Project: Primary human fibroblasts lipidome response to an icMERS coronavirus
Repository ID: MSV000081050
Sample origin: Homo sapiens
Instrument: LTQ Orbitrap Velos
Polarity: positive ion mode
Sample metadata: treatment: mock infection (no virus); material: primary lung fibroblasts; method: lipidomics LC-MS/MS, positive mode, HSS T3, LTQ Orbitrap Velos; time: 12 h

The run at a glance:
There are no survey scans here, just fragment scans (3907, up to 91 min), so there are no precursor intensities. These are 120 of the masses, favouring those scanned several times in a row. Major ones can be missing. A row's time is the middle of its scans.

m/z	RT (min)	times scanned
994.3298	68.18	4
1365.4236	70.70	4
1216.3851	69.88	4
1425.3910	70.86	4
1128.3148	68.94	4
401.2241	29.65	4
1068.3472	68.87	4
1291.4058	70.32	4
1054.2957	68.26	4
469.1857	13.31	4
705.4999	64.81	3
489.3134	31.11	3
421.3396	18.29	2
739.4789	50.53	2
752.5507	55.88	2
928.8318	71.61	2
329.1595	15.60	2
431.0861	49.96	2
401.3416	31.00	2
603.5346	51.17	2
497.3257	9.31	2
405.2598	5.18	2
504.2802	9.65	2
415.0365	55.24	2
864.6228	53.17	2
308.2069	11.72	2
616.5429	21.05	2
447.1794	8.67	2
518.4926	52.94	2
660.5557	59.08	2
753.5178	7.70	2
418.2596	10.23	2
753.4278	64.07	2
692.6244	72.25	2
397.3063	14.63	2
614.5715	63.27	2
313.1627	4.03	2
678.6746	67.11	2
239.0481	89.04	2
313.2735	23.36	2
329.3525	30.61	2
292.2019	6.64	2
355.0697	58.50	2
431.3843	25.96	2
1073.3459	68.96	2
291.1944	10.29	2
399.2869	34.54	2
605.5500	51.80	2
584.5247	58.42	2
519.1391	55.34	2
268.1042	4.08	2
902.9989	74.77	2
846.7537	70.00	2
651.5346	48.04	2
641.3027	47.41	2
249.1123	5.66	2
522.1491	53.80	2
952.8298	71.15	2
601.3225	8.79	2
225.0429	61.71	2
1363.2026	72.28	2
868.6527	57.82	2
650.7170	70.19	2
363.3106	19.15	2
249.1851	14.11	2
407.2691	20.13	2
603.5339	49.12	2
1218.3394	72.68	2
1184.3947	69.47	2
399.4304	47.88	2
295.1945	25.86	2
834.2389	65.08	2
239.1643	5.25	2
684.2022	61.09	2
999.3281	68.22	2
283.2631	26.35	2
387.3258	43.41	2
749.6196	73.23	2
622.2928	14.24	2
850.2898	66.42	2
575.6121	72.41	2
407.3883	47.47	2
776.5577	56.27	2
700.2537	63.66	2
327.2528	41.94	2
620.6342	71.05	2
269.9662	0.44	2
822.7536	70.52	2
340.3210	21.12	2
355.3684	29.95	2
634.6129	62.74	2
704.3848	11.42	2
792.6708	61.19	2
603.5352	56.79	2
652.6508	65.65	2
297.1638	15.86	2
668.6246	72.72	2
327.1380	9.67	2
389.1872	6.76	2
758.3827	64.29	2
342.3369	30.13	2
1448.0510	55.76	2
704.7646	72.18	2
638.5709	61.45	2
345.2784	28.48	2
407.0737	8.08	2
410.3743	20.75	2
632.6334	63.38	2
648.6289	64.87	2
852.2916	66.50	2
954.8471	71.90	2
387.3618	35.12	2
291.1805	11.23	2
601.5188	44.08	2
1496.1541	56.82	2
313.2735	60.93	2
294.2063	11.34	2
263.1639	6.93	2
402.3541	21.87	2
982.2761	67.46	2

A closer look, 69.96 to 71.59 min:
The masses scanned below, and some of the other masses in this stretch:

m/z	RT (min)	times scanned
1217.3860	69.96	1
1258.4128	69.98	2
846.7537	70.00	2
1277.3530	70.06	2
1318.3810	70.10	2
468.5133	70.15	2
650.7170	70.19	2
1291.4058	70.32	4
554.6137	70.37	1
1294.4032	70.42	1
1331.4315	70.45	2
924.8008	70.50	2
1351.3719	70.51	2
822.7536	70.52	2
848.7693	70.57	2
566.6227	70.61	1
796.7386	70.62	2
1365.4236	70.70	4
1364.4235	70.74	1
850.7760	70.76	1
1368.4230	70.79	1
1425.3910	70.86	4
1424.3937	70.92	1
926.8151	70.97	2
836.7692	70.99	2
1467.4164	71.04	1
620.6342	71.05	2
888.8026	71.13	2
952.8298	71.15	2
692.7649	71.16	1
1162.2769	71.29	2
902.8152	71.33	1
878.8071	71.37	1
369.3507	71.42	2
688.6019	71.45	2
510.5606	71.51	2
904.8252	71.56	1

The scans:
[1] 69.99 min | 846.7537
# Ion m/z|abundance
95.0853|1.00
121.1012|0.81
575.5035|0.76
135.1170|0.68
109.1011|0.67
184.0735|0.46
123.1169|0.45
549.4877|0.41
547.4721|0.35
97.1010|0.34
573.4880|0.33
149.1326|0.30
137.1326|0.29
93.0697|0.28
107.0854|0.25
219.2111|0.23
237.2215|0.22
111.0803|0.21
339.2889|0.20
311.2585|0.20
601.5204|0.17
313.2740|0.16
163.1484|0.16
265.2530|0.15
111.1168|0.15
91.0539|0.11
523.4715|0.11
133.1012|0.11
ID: Level 3: TG 50:3 | C53H96O6 | [M+NH4]+.
Peak formulas, by exact mass:
  91.0539 C7H7+
  93.0697 C7H9+
  95.0853 C7H11+
  97.1010 C7H13+
  107.0854 C8H11+
  109.1011 C8H13+
  111.0803 C7H11O+
  111.1168 C8H15+
  121.1012 C9H13+
  123.1169 C9H15+
  133.1012 C10H13+
  135.1170 C10H15+
  137.1326 C10H17+
  149.1326 C11H17+
  163.1484 C12H19+
  219.2111 C16H27+
  237.2215 C16H29O+
  265.2530 C18H33O+
  311.2585 C19H35O3+
  313.2740 C19H37O3+
  339.2889 C21H39O3+
  523.4715 C33H63O4+
  547.4721 C35H63O4+
  549.4877 C35H65O4+
  573.4880 C37H65O4+
  575.5035 C37H67O4+
  601.5204 C39H69O4+

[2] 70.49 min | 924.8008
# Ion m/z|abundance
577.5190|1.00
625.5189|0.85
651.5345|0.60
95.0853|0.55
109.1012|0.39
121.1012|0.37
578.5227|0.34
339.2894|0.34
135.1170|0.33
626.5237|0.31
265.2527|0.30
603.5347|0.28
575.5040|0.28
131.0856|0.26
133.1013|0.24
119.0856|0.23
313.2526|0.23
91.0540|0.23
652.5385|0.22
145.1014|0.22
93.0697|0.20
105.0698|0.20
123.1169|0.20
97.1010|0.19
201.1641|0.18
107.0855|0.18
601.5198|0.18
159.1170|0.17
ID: [M+NH4]+ of TG 56:6, C59H102O6 (rule-based lipid annotation).
Peak formulas, by exact mass:
  91.0540 C7H7+
  93.0697 C7H9+
  95.0853 C7H11+
  97.1010 C7H13+
  105.0698 C8H9+
  107.0855 C8H11+
  109.1012 C8H13+
  119.0856 C9H11+
  121.1012 C9H13+
  123.1169 C9H15+
  131.0856 C10H11+
  133.1013 C10H13+
  135.1170 C10H15+
  145.1014 C11H13+
  159.1170 C12H15+
  201.1641 C15H21+
  265.2527 C18H33O+
  313.2526 C22H33O+
  339.2894 C21H39O3+
  575.5040 C37H67O4+
  577.5190 C37H69O4+
  601.5198 C39H69O4+
  603.5347 C39H71O4+
  625.5189 C41H69O4+
  651.5345 C43H71O4+

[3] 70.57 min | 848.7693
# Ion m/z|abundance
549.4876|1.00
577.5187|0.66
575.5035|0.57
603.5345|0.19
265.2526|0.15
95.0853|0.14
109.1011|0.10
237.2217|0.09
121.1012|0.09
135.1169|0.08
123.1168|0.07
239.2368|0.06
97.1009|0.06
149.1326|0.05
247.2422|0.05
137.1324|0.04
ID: triacylglycerol; TG 50:2; C53H98O6; [M+NH4]+.
Peak formulas, by exact mass:
  95.0853 C7H11+
  97.1009 C7H13+
  109.1011 C8H13+
  121.1012 C9H13+
  123.1168 C9H15+
  135.1169 C10H15+
  137.1324 C10H17+
  149.1326 C11H17+
  237.2217 C16H29O+
  239.2368 C16H31O+
  247.2422 C18H31+
  265.2526 C18H33O+
  549.4876 C35H65O4+
  575.5035 C37H67O4+
  577.5187 C37H69O4+
  603.5345 C39H71O4+

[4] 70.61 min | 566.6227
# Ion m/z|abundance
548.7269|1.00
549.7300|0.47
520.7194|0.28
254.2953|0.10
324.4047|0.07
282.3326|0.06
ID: Reads as inorganic or metal-containing ion.

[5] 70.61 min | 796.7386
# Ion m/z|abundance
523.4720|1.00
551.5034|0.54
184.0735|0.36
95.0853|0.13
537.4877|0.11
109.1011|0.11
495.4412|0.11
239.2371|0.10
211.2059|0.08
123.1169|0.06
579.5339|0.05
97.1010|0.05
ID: Level 3: TG 46:0 | C49H94O6 | [M+NH4]+.
Peak formulas, by exact mass:
  95.0853 C7H11+
  97.1010 C7H13+
  109.1011 C8H13+
  123.1169 C9H15+
  211.2059 C14H27O+
  239.2371 C16H31O+
  495.4412 C31H59O4+
  523.4720 C33H63O4+
  537.4877 C34H65O4+
  551.5034 C35H67O4+
  579.5339 C37H71O4+

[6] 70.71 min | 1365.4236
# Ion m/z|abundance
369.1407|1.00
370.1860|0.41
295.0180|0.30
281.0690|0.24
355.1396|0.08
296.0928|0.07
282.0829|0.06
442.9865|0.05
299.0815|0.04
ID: Reads as siloxane background ion. This scan alone may not settle the call.

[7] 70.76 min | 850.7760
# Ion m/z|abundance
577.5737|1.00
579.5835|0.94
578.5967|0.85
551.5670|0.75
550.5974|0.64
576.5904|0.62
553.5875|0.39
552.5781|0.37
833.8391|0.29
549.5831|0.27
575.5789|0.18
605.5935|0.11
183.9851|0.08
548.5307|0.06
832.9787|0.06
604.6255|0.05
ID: Ion formula probably C53H102NO6+. The selected precursor is its M+2 isotope peak.

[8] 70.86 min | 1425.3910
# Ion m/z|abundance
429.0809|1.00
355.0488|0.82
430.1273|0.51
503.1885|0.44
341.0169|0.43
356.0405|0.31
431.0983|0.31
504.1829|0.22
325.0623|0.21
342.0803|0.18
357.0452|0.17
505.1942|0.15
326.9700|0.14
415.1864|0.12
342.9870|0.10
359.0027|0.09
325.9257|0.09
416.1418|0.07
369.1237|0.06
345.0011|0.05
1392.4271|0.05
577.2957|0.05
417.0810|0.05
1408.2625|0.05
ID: Reads as siloxane background ion. This scan alone may not settle the call.

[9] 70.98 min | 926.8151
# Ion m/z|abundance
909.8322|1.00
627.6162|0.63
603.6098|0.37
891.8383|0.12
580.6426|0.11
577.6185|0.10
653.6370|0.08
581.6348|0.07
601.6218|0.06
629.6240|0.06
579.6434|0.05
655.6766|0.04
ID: Ion formula probably C59H108NO6+. This scan alone may not settle the call.

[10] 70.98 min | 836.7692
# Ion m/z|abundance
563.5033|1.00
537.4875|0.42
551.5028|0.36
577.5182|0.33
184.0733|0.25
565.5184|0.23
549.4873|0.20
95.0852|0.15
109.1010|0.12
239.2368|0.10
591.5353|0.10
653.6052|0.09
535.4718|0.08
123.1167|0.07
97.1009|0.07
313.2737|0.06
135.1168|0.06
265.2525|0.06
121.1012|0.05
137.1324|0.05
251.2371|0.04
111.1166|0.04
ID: [M+NH4]+ of TG 49:1, C52H98O6 (rule-based lipid annotation).
Peak formulas, by exact mass:
  95.0852 C7H11+
  97.1009 C7H13+
  109.1010 C8H13+
  111.1166 C8H15+
  121.1012 C9H13+
  123.1167 C9H15+
  135.1168 C10H15+
  137.1324 C10H17+
  239.2368 C16H31O+
  251.2371 C17H31O+
  265.2525 C18H33O+
  313.2737 C19H37O3+
  535.4718 C34H63O4+
  537.4875 C34H65O4+
  549.4873 C35H65O4+
  551.5028 C35H67O4+
  563.5033 C36H67O4+
  565.5184 C36H69O4+
  577.5182 C37H69O4+
  591.5353 C38H71O4+
  653.6052 C41H81O5+

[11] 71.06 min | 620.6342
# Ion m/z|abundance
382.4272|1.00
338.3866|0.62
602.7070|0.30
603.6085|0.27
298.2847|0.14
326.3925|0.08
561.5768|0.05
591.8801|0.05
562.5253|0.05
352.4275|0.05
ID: Composition C41H82NO2+; not identified further. This scan alone may not settle the call.

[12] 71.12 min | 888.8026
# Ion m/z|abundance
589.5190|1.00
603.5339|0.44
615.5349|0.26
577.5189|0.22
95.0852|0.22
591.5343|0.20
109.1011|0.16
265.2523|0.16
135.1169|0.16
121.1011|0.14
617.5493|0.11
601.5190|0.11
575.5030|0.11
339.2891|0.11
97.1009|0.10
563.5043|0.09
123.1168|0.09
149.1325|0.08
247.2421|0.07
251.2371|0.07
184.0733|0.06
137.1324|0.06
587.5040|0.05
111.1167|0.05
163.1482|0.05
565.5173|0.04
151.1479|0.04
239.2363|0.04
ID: Level 3: TG 53:3 | C56H102O6 | [M+NH4]+. Sum composition; the individual chains are not resolved.
Peak formulas, by exact mass:
  95.0852 C7H11+
  97.1009 C7H13+
  109.1011 C8H13+
  111.1167 C8H15+
  121.1011 C9H13+
  123.1168 C9H15+
  135.1169 C10H15+
  137.1324 C10H17+
  149.1325 C11H17+
  151.1479 C11H19+
  163.1482 C12H19+
  239.2363 C16H31O+
  247.2421 C18H31+
  251.2371 C17H31O+
  265.2523 C18H33O+
  339.2891 C21H39O3+
  563.5043 C36H67O4+
  565.5173 C36H69O4+
  575.5030 C37H67O4+
  577.5189 C37H69O4+
  587.5040 C38H67O4+
  589.5190 C38H69O4+
  591.5343 C38H71O4+
  601.5190 C39H69O4+
  603.5339 C39H71O4+
  615.5349 C40H71O4+
  617.5493 C40H73O4+

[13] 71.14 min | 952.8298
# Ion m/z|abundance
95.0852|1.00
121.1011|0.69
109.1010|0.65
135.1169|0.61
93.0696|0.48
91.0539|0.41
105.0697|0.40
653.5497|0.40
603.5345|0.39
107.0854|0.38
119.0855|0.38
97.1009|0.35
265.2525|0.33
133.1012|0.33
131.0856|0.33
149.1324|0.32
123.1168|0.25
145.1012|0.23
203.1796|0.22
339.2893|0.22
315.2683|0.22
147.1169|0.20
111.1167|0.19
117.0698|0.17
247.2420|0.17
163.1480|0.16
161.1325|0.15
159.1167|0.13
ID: triacylglycerol; TG 58:6; C61H106O6; [M+NH4]+.
Peak formulas, by exact mass:
  91.0539 C7H7+
  93.0696 C7H9+
  95.0852 C7H11+
  97.1009 C7H13+
  105.0697 C8H9+
  107.0854 C8H11+
  109.1010 C8H13+
  111.1167 C8H15+
  117.0698 C9H9+
  119.0855 C9H11+
  121.1011 C9H13+
  123.1168 C9H15+
  131.0856 C10H11+
  133.1012 C10H13+
  135.1169 C10H15+
  145.1012 C11H13+
  147.1169 C11H15+
  149.1324 C11H17+
  159.1167 C12H15+
  161.1325 C12H17+
  163.1480 C12H19+
  203.1796 C15H23+
  247.2420 C18H31+
  265.2525 C18H33O+
  315.2683 C22H35O+
  339.2893 C21H39O3+
  603.5345 C39H71O4+
  653.5497 C43H73O4+

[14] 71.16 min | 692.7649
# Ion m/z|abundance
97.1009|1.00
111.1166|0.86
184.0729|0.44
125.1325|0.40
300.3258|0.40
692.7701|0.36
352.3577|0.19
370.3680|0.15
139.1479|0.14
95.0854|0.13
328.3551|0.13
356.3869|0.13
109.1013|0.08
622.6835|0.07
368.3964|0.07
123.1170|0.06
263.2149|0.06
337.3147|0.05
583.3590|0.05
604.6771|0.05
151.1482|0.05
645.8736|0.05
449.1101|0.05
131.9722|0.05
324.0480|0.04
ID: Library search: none. Formula: undetermined. Low-mass fragments fit 139.1479 C10H19+, 125.1325 C9H17+, 123.1170 C9H15+, 111.1166 C8H15+, 109.1013 C8H13+, 97.1009 C7H13+, 95.0854 C7H11+.

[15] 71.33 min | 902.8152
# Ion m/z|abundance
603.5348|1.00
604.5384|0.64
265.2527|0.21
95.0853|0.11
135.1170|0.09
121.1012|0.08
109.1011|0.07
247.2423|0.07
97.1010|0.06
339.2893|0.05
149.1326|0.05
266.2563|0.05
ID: Lipid: TG 54:3 (C57H104O6, [M+NH4]+).
Peak formulas, by exact mass:
  95.0853 C7H11+
  97.1010 C7H13+
  109.1011 C8H13+
  121.1012 C9H13+
  135.1170 C10H15+
  149.1326 C11H17+
  247.2423 C18H31+
  265.2527 C18H33O+
  339.2893 C21H39O3+
  603.5348 C39H71O4+

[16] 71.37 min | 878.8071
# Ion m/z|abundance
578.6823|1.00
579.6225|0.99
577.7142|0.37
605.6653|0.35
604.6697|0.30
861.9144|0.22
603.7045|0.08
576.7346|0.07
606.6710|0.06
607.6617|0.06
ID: Composition C55H106NO6+; not identified further. The selected precursor is its M+2 isotope peak.

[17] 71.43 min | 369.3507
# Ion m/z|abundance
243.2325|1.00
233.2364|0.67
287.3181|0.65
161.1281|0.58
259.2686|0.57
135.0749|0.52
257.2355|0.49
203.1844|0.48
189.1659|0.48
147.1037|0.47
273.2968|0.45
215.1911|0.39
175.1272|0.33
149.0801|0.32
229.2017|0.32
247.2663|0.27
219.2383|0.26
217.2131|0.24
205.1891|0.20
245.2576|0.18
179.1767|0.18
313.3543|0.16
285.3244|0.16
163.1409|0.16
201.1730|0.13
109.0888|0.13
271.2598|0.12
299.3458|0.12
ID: Composition C27H45+; not identified further. This scan alone may not settle the call. Much of the strong signal is not assigned to this ion.

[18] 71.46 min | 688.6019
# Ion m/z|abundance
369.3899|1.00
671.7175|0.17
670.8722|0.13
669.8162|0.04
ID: Ion formula probably C47H78NO2+. This scan alone may not settle the call. Much of the strong signal is not assigned to this ion.

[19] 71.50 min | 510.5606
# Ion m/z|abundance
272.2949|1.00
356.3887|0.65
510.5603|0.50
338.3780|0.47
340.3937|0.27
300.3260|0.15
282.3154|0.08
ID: C34H72NO+; most likely C34H72NO as [M]+. No structure assigned.
Peak formulas, by exact mass:
  272.2949 C17H38NO+
  282.3154 C19H40N+
  300.3260 C19H42NO+
  338.3780 C23H48N+
  340.3937 C23H50N+
  356.3887 C23H50NO+
  510.5603 C34H72NO+ precursor
Chance of each structure for C34H72NO [M]+:
  CCCCCCCCCCCCCCCCC[N+](CCO)(CCCC)CCCCCCCCCCC (in silico), p=0.14
  other, p=0.86

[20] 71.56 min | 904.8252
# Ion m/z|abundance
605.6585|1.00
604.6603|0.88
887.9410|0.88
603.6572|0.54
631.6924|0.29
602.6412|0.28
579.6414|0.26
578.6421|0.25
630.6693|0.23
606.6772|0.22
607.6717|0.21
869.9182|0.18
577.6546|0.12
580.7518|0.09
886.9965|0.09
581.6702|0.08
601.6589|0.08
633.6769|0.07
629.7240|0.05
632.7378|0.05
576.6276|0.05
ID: Ion formula probably C57H108NO6+. The selected precursor is its M+2 isotope peak.

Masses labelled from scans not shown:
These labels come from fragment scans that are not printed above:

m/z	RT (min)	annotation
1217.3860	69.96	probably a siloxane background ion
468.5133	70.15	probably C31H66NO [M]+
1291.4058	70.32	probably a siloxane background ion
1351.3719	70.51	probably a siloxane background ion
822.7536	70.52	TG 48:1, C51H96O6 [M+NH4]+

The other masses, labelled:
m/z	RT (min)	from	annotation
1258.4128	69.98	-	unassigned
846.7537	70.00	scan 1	TG 50:3, C53H96O6 [M+NH4]+
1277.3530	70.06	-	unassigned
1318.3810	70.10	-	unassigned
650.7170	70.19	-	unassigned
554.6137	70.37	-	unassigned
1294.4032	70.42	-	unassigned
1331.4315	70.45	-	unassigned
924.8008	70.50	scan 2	TG 56:6, C59H102O6 [M+NH4]+
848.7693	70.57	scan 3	TG 50:2, C53H98O6 [M+NH4]+
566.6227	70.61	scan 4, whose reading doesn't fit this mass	unassigned
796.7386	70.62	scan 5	TG 46:0, C49H94O6 [M+NH4]+
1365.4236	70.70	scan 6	probably a siloxane background ion
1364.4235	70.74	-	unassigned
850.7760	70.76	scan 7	perhaps an isotope peak of C53H102NO6+
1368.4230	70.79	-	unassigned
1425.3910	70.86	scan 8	probably a siloxane background ion
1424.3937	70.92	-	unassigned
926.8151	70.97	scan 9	tentatively C59H108NO6+
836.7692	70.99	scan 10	TG 49:1, C52H98O6 [M+NH4]+
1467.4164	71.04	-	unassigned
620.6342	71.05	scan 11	probably C41H82NO2+
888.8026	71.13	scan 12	TG 53:3, C56H102O6 [M+NH4]+
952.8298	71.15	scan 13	TG 58:6, C61H106O6 [M+NH4]+
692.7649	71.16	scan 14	unassigned
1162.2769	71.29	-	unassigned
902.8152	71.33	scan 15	TG 54:3, C57H104O6 [M+NH4]+
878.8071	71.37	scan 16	perhaps an isotope peak of C55H106NO6+
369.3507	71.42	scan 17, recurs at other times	probably C27H45+ (the spectrum may be mixed) (perhaps background, or a peak's tail)
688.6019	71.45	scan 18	tentatively C47H78NO2+ (the spectrum may be mixed)
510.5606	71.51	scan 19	probably C34H72NO [M]+
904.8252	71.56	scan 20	perhaps an isotope peak of C57H108NO6+